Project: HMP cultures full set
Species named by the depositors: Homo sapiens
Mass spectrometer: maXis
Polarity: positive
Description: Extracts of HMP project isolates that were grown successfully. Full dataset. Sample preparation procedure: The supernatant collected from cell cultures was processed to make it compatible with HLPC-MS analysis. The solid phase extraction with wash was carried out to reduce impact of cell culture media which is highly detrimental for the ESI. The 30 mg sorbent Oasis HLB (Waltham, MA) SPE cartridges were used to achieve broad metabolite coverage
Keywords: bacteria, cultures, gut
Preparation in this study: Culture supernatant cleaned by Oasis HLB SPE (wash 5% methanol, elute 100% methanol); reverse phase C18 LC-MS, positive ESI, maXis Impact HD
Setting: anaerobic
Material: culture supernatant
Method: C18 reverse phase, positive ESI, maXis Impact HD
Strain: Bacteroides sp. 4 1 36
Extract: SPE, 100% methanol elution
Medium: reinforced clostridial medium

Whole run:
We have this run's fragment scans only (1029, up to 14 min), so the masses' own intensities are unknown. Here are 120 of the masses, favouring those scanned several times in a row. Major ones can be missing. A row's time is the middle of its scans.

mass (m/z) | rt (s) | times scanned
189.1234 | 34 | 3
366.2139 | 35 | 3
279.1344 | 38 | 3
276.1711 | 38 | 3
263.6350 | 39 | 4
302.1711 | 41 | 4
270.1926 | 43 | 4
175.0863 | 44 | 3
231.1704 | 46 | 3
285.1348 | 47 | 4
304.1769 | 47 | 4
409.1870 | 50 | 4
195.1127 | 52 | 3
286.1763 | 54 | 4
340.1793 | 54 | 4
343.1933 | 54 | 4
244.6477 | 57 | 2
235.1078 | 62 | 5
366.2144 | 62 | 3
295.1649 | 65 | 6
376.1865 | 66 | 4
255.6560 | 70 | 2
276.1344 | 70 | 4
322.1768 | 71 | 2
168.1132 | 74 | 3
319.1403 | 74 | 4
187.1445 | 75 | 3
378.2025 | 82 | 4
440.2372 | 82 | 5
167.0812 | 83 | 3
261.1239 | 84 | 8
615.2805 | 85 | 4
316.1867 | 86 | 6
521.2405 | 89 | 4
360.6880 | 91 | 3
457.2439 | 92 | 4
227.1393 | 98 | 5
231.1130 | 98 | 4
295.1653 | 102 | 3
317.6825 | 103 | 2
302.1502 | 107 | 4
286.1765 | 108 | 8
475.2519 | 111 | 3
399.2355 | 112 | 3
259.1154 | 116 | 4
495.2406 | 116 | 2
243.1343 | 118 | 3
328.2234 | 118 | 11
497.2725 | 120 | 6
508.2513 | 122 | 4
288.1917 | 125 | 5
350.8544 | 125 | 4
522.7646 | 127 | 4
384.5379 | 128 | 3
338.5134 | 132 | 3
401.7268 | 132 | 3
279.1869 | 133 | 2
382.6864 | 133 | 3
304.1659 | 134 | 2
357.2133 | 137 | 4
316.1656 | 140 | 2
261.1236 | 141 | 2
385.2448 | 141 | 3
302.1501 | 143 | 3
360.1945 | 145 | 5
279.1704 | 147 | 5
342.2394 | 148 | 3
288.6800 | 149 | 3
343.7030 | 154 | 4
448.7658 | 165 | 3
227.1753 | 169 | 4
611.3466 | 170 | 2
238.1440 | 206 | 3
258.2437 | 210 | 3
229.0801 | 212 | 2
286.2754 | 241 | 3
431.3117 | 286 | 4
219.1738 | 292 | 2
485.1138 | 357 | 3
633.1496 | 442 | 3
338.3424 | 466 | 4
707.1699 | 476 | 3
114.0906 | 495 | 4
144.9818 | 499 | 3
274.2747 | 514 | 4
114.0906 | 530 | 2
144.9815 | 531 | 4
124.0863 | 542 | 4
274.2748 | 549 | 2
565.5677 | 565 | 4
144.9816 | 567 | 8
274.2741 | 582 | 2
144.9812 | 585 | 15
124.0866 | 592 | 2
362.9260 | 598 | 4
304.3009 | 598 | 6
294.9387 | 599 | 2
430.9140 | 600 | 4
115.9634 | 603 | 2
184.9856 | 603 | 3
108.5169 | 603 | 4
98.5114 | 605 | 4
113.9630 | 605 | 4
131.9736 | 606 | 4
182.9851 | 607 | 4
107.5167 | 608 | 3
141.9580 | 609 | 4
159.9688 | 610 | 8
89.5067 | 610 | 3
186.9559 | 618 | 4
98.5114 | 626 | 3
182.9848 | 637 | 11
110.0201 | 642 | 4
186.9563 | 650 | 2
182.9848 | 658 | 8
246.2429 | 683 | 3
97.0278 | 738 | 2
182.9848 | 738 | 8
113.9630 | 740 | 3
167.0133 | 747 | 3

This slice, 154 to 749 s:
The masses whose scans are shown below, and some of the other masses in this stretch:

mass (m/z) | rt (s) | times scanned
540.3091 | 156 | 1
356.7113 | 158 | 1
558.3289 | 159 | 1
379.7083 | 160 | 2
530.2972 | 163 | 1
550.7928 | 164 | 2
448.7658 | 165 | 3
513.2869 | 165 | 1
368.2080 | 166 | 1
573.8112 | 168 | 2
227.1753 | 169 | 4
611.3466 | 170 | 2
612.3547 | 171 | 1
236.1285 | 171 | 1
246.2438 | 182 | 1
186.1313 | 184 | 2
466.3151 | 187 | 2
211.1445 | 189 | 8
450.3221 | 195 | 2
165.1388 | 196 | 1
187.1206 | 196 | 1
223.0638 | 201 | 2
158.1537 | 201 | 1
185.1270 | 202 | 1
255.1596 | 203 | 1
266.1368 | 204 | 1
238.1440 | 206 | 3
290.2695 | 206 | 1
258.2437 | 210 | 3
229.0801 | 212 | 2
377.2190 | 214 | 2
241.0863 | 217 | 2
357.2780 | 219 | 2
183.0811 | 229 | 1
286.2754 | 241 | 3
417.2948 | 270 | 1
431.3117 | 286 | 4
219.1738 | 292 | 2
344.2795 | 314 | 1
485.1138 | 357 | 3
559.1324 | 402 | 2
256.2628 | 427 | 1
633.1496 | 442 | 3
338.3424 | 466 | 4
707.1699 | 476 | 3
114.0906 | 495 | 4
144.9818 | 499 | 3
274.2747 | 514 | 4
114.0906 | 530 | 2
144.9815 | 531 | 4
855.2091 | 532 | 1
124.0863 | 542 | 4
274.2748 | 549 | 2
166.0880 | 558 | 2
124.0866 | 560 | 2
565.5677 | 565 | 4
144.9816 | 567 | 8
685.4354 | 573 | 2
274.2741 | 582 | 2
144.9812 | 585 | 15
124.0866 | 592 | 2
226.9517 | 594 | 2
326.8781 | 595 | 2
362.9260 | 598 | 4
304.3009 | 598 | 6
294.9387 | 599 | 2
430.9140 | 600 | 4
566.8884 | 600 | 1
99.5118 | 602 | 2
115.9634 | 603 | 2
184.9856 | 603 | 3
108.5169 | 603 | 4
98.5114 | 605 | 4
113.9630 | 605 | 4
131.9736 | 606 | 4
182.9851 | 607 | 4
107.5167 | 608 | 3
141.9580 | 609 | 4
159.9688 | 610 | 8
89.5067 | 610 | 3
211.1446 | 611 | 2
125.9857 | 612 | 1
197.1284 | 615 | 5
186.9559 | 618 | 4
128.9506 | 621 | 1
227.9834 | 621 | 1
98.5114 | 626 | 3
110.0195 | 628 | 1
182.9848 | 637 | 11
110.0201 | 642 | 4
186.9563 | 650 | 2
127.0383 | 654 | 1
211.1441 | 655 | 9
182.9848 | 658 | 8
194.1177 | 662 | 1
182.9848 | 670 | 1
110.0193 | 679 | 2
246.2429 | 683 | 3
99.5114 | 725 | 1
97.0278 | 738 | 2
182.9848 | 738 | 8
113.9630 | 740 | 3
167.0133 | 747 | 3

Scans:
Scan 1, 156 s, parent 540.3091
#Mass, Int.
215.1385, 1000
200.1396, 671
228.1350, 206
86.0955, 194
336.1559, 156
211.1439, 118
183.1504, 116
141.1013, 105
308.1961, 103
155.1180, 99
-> Small ions: 155.1180 C8H15N2O+, 86.0955 C5H12N+. Often a marker: 86.0955 (leucine or isoleucine immonium); isomers are possible.

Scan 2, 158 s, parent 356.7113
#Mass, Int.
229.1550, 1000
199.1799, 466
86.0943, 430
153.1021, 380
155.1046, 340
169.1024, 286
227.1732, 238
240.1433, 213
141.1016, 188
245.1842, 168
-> Small ions: 153.1021 C8H13N2O+.

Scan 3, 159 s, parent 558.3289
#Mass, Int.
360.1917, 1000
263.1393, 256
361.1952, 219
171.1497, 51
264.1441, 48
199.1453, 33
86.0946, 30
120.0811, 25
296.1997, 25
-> [M+H]+ of C29H43N5O6; probably CC(C)C(N)C(=O)NC(C(=O)N1CCCC1C(=O)N1CCCC1C(=O)NC(Cc1ccccc1)C(=O)O)C(C)C or a near isomer. Class: Polypeptides.
Peak assignments:
360.1917 C19H26N3O4+
263.1393 C14H19N2O3+

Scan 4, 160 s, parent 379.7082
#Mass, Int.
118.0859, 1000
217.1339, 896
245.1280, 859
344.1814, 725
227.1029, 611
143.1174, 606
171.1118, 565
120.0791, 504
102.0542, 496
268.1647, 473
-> Small ions: 118.0859 C5H12NO2+, 102.0542 C4H8NO2+.

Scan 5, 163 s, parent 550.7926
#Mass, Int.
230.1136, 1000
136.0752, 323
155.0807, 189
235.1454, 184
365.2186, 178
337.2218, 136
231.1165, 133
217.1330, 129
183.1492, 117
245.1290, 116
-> Unassigned.

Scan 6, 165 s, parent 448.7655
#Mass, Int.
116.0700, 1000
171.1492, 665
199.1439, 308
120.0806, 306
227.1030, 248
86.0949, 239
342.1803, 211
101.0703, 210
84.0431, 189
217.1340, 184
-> Small ions: 171.1492 C9H19N2O+, 120.0806 C8H10N+, 116.0700 C5H10NO2+, 101.0703 C4H9N2O+, 86.0949 C5H12N+. Often a marker: 120.0806 (phenylalanine immonium), 86.0949 (leucine or isoleucine immonium); isomers are possible.

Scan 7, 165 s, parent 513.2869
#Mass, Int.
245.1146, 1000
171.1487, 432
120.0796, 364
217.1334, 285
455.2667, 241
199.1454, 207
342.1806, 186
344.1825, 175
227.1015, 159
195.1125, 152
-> Unassigned.

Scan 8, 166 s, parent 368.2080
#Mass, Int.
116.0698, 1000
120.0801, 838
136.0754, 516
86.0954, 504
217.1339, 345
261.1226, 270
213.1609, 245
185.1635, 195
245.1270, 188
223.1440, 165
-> Small ions: 120.0801 C8H10N+, 116.0698 C5H10NO2+, 86.0954 C5H12N+. Often a marker: 120.0801 (phenylalanine immonium), 86.0954 (leucine or isoleucine immonium); isomers are possible.

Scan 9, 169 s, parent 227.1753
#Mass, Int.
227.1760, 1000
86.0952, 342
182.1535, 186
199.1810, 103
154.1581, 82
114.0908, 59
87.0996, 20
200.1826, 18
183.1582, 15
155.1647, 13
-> [M+H]+ of C12H22N2O2; a weak lead is Cyclo(L-leucyl-leucyl), CC(C)CC1NC(=O)C(CC(C)C)NC1=O or something close to it.
Peak assignments:
227.1760 precursor
182.1535 C11H20NO+ (CH3NO lost)
154.1581 C10H20N+ (C2H3NO2 lost)
114.0908 C6H12NO+
86.0952 C5H12N+

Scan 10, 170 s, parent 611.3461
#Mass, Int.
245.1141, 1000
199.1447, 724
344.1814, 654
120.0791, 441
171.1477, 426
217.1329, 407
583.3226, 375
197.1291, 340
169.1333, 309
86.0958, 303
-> Small ions: 86.0958 C5H12N+. Often a marker: 86.0958 (leucine or isoleucine immonium); isomers are possible.

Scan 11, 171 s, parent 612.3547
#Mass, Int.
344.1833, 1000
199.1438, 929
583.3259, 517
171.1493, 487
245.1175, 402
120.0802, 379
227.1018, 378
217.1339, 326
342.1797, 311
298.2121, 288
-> Small ions: 171.1493 C9H19N2O+, 120.0802 C8H10N+. Often a marker: 120.0802 (phenylalanine immonium); isomers are possible.

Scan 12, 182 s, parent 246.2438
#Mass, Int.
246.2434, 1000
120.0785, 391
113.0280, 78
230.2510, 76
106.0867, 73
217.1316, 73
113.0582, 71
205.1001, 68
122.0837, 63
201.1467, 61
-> Best ion formula, uncertain: C14H32NO2+. A better scan would help confirm this.

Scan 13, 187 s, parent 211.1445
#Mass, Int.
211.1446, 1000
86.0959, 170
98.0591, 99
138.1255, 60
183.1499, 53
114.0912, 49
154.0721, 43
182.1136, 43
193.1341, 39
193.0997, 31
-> [M+H]+ of C11H18N2O2; a weak lead is Cyclo(proline-leucine), CC(C)CC1NC(=O)C2CCCN2C1=O or something close to it.

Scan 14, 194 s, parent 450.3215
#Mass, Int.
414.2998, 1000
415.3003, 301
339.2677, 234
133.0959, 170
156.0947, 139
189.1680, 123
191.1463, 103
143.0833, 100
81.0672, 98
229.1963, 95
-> [M+H]+ of C26H43NO5; probably Glycohyodeoxycholic acid, CC(CCC(=O)NCC(=O)O)C1CCC2C3CC(O)C4CC(O)CCC4(C)C3CCC12C or a near isomer.
Peak assignments:
414.2998 C26H40NO3+ (2 H2O lost)
339.2677 C24H35O+

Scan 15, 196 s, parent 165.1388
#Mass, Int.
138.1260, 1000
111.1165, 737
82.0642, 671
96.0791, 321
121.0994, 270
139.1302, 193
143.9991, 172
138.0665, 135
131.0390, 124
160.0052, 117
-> C10H17N2+; most likely C10H16N2 as [M+H]+. No structure assigned. A better scan would help confirm this.
Peak assignments:
138.1260 C9H16N+ (HCN lost)
121.0994 C9H13+ (CH4N2 lost)
111.1165 C8H15+ (C2H2N2 lost)
96.0791 C6H10N+ (C4H7N lost)
82.0642 C5H8N+ (C5H9N lost)

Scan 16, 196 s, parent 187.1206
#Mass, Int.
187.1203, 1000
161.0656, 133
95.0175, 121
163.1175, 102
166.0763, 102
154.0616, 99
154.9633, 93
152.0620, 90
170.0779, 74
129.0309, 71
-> Comes out with scan 15, and together they fit one molecule, C10H16N2, as [M+H]+ there and [M+Na]+ here. So this ion is probably C10H16N2Na+.

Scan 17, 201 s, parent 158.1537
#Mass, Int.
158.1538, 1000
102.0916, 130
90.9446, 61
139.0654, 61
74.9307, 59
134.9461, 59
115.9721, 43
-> C9H20NO+; most likely C9H19NO as [M+H]+. No structure assigned.

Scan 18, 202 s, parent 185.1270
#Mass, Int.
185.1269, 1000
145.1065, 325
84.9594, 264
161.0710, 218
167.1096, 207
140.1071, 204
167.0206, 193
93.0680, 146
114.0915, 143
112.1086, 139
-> Best ion formula, uncertain: C9H17N2O2+. A better scan would help confirm this. Some main peaks are unassigned, so the spectrum may be mixed.

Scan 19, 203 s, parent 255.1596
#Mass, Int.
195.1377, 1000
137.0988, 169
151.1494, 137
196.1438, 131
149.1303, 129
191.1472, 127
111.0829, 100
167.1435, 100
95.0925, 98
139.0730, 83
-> Best ion formula, uncertain: C14H23O4+.
Peak assignments:
195.1377 C12H19O2+ (C2H4O2 lost)

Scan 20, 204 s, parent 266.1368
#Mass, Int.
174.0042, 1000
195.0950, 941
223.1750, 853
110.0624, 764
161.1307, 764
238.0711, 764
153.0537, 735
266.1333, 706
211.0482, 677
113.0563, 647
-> The ion is C12H21NNaO4+. Another ion of the same compound would help confirm this.

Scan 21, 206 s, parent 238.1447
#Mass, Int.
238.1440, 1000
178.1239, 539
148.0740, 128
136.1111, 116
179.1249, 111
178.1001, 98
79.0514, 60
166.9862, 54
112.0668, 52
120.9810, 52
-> The ion is C13H20NO3+. A better scan would help confirm this.

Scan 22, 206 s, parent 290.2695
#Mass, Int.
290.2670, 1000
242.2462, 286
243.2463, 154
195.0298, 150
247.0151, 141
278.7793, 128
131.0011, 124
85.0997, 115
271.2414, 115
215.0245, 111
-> Best ion formula, uncertain: C16H36NO3+.

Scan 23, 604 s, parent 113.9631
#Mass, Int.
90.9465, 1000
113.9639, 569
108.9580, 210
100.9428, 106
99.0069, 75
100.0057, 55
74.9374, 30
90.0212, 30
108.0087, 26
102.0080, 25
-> Reads as inorganic or metal-containing ion.

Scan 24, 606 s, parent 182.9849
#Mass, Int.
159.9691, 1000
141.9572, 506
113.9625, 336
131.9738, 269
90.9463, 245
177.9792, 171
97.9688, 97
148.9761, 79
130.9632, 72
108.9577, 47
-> Reads as inorganic or metal-containing ion.

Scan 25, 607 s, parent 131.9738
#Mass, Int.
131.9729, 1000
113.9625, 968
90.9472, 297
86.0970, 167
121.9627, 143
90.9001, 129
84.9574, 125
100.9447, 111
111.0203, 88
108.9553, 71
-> Reads as inorganic or metal-containing ion.

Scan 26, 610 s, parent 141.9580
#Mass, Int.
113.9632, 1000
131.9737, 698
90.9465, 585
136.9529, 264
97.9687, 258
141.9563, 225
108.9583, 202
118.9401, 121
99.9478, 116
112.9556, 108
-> Reads as inorganic or metal-containing ion.

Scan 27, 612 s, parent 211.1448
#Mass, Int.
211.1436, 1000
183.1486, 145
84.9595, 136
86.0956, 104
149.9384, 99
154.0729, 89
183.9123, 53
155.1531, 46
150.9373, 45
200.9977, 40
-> C11H19N2O2+; most likely C11H18N2O2 as [M+H]+. No structure assigned.

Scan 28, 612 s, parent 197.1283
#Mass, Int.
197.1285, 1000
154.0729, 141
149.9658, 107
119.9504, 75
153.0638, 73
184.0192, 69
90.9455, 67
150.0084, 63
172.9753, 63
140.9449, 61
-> Best ion formula, uncertain: C10H17N2O2+.

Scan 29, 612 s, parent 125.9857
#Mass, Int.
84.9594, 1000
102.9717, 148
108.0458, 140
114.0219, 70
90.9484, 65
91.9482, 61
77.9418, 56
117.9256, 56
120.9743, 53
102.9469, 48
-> Probably not a sample metabolite as such: calcium adduct ion, CaC3H4NO2+.

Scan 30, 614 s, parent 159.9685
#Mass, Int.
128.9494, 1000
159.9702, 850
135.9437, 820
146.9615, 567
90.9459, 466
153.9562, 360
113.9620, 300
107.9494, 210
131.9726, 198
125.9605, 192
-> Best ion formula, uncertain: C4H2NO4S+. A better scan would help confirm this. Some main peaks are unassigned, so the spectrum may be mixed.

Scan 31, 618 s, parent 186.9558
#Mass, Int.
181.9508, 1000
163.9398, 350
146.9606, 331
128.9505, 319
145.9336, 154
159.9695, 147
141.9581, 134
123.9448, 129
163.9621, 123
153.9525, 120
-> Reads as inorganic or metal-containing ion.

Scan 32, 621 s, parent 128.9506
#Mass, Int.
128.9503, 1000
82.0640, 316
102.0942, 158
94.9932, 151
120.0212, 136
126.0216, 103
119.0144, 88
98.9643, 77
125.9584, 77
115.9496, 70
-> Best ion formula, uncertain: C2H3Cl2O2+.

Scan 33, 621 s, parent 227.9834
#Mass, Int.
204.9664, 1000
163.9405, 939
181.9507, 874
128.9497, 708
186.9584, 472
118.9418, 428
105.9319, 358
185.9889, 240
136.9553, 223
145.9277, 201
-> Reads as inorganic or metal-containing ion. A better scan would help confirm this.

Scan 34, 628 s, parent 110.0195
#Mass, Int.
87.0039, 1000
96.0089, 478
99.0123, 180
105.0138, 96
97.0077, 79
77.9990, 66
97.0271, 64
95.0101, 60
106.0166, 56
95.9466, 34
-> Reads as inorganic or metal-containing ion.

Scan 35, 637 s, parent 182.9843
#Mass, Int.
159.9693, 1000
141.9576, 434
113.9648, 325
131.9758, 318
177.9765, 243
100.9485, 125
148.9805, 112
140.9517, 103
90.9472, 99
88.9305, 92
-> Reads as inorganic or metal-containing ion. A better scan would help confirm this.

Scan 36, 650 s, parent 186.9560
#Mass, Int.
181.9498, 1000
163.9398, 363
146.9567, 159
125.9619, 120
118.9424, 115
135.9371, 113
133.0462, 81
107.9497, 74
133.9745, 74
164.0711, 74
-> Reads as inorganic or metal-containing ion. A better scan would help confirm this.

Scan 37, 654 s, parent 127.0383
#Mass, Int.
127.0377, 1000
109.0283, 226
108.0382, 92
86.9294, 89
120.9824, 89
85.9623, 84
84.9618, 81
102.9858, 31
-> Best ion formula, uncertain: C6H7O3+. A better scan would help confirm this.

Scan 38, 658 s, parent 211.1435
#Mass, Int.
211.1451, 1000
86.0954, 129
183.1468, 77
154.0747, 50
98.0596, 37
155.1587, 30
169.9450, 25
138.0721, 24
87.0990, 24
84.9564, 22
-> Precursor loses CO to 183.1468. Small ions: 86.0954 C5H12N+. Often a marker: 86.0954 (leucine or isoleucine immonium); isomers are possible.

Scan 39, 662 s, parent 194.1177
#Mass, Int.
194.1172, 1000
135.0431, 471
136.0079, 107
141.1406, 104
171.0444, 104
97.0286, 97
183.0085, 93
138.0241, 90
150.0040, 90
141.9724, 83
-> Best ion formula, uncertain: C11H16NO2+.

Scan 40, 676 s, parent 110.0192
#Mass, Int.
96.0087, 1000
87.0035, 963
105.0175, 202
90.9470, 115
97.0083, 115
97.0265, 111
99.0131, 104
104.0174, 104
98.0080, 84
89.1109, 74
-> Reads as inorganic or metal-containing ion. A better scan would help confirm this.

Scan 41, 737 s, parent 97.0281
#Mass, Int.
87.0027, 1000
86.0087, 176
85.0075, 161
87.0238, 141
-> Best ion formula, uncertain: C5H5O2+. A better scan would help confirm this.

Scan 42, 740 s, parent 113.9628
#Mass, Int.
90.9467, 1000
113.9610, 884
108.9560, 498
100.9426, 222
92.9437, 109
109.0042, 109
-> Probably not a sample metabolite as such: iron adduct ion, FeC2H4NO+. A better scan would help confirm this.

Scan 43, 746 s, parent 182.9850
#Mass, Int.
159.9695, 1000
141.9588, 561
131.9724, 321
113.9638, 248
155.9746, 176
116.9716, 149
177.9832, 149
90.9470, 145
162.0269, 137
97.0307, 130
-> Reads as inorganic or metal-containing ion. A better scan would help confirm this.

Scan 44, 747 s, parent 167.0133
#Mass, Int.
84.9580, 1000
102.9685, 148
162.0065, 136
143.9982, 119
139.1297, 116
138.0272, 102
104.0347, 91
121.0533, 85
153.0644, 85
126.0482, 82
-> Reads as inorganic or metal-containing ion.

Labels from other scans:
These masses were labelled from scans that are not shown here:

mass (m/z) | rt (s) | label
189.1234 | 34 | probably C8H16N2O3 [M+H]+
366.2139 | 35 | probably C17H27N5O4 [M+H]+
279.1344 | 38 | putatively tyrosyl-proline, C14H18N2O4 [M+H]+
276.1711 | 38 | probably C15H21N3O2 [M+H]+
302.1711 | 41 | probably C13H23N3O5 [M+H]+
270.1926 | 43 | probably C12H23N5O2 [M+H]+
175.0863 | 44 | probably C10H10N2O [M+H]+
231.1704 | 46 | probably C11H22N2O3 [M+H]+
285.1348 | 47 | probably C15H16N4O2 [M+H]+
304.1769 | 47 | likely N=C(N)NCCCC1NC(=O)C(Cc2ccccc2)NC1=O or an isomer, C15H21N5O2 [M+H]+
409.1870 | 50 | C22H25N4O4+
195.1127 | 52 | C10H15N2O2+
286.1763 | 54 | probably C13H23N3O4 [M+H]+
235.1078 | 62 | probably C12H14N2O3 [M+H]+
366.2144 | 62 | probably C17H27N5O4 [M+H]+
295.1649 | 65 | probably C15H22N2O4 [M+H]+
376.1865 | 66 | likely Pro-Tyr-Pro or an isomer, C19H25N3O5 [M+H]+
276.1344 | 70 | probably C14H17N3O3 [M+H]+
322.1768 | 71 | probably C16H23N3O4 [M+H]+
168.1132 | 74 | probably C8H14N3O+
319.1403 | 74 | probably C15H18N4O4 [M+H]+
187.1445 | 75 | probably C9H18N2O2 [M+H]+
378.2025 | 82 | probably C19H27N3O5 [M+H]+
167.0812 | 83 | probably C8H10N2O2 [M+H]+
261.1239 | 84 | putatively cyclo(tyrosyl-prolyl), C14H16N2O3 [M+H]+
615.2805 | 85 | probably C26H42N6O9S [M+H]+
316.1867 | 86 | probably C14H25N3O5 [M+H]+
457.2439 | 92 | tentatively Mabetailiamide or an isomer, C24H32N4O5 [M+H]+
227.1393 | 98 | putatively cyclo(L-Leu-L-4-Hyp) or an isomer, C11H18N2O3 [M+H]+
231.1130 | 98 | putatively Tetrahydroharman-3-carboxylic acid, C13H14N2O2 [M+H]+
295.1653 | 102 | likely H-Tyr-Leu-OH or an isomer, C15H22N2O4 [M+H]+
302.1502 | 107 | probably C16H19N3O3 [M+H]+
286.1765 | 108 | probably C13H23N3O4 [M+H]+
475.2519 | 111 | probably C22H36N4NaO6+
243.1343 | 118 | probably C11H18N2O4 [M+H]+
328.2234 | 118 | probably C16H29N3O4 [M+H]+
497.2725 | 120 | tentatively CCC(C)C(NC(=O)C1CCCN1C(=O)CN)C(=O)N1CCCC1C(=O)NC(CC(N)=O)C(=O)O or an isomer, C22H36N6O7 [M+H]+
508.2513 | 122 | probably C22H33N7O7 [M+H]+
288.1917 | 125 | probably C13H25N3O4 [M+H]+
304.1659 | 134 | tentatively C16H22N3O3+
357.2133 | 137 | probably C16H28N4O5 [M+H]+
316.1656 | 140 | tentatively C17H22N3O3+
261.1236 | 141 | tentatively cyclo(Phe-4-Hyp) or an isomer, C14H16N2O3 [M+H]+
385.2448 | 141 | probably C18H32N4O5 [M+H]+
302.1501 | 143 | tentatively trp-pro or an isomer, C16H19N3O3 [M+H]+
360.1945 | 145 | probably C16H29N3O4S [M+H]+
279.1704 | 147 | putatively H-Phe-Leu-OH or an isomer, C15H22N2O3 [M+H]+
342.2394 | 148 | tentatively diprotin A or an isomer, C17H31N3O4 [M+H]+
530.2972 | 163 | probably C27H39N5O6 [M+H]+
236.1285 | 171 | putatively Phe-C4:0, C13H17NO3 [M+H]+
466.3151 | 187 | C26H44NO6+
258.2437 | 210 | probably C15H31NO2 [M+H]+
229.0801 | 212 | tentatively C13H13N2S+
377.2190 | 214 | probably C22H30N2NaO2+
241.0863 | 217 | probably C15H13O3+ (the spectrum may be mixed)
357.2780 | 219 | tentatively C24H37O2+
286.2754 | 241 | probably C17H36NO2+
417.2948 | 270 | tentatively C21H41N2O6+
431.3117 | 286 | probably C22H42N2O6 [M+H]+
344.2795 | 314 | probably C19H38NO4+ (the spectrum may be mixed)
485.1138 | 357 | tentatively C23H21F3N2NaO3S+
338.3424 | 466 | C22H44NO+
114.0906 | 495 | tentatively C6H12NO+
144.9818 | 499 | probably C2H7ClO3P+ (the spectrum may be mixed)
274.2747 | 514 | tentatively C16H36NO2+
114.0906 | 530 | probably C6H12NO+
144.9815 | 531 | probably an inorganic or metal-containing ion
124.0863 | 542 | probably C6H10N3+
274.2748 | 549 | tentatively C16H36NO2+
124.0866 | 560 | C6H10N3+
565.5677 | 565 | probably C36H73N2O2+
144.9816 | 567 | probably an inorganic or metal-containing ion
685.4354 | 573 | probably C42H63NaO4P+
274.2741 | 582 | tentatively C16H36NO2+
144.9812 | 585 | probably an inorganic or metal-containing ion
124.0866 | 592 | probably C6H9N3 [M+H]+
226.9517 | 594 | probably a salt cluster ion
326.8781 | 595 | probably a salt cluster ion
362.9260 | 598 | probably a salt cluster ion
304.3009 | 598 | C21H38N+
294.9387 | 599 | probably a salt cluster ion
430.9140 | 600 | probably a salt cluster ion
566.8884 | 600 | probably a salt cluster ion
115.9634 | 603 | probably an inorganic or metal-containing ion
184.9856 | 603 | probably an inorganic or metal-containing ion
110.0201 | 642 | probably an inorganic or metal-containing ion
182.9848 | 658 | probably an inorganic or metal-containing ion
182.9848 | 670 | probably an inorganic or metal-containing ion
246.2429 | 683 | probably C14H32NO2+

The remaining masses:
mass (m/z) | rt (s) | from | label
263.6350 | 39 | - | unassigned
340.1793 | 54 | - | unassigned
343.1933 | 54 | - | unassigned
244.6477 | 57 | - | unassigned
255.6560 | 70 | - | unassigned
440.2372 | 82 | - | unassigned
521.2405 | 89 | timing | probably [2M+H]+ of the molecule that gives 261.1239 (putatively cyclo(tyrosyl-prolyl))
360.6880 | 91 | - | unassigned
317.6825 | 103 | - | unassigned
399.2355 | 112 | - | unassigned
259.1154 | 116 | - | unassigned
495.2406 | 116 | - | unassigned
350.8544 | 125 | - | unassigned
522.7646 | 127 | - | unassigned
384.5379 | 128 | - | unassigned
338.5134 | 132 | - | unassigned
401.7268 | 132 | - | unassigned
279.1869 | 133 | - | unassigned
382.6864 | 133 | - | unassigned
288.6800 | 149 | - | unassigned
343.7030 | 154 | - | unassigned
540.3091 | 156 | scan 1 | unassigned
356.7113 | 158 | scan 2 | unassigned
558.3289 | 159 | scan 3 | likely CC(C)C(N)C(=O)NC(C(=O)N1CCCC1C(=O)N1CCCC1C(=O)NC(Cc1ccccc1)C(=O)O)C(C)C or an isomer, C29H43N5O6 [M+H]+
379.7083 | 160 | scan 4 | unassigned
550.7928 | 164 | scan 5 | unassigned
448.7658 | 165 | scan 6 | unassigned
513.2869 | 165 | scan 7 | unassigned
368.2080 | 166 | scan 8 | unassigned
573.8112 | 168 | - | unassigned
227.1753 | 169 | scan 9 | tentatively Cyclo(L-leucyl-leucyl) or an isomer, C12H22N2O2 [M+H]+
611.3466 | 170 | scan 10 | unassigned
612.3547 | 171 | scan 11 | unassigned
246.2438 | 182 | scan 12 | tentatively C14H32NO2+
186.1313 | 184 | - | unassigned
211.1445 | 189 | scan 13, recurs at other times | tentatively Cyclo(proline-leucine) or an isomer, C11H18N2O2 [M+H]+ (perhaps background, or a peak's tail)
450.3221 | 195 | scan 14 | likely Glycohyodeoxycholic acid or an isomer, C26H43NO5 [M+H]+
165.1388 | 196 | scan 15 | probably C10H16N2 [M+H]+
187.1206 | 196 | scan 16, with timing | probably [M+Na]+ of the molecule that gives 165.1388 (C10H16N2)
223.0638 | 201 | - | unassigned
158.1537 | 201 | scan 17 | probably C9H19NO [M+H]+
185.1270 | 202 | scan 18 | tentatively C9H17N2O2+ (the spectrum may be mixed)
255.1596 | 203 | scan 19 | tentatively C14H23O4+
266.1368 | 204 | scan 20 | probably C12H21NNaO4+
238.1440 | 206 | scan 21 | probably C13H20NO3+
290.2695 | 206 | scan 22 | tentatively C16H36NO3+
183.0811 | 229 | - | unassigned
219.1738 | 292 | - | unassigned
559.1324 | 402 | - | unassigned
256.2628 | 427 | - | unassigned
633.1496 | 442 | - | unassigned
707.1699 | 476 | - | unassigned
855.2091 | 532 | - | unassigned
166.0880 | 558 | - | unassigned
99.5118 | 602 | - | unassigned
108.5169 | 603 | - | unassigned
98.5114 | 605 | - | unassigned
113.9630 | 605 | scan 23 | probably an inorganic or metal-containing ion
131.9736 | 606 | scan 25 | probably an inorganic or metal-containing ion
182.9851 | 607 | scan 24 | probably an inorganic or metal-containing ion
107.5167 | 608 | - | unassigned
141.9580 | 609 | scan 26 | probably an inorganic or metal-containing ion
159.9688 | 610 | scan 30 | tentatively C4H2NO4S+ (the spectrum may be mixed)
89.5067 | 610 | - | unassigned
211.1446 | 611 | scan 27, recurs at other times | probably C11H18N2O2 [M+H]+ (perhaps background, or a peak's tail)
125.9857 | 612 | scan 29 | probably a calcium adduct ion
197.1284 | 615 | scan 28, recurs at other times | tentatively C10H17N2O2+ (perhaps background, or a peak's tail)
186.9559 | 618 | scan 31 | probably an inorganic or metal-containing ion
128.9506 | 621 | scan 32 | tentatively C2H3Cl2O2+
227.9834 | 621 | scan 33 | probably an inorganic or metal-containing ion
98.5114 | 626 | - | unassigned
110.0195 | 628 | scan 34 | probably an inorganic or metal-containing ion
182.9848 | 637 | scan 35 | probably an inorganic or metal-containing ion
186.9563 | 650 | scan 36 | probably an inorganic or metal-containing ion
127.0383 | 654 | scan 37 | tentatively C6H7O3+
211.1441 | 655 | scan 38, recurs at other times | unassigned (perhaps background, or a peak's tail)
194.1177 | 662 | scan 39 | tentatively C11H16NO2+
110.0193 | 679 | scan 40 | probably an inorganic or metal-containing ion
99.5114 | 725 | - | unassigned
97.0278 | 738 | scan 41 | tentatively C5H5O2+
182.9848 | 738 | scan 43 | probably an inorganic or metal-containing ion
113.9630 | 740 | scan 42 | probably an iron adduct ion
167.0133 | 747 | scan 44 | probably an inorganic or metal-containing ion

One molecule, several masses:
- At 84 s, 2 masses probably come from one molecule, putatively cyclo(tyrosyl-prolyl) (C14H16N2O3): 261.1239 [M+H]+ and 521.2405 [2M+H]+.
- At 196 s, 2 masses probably come from one molecule, C10H16N2: 165.1388 [M+H]+ and 187.1206 [M+Na]+.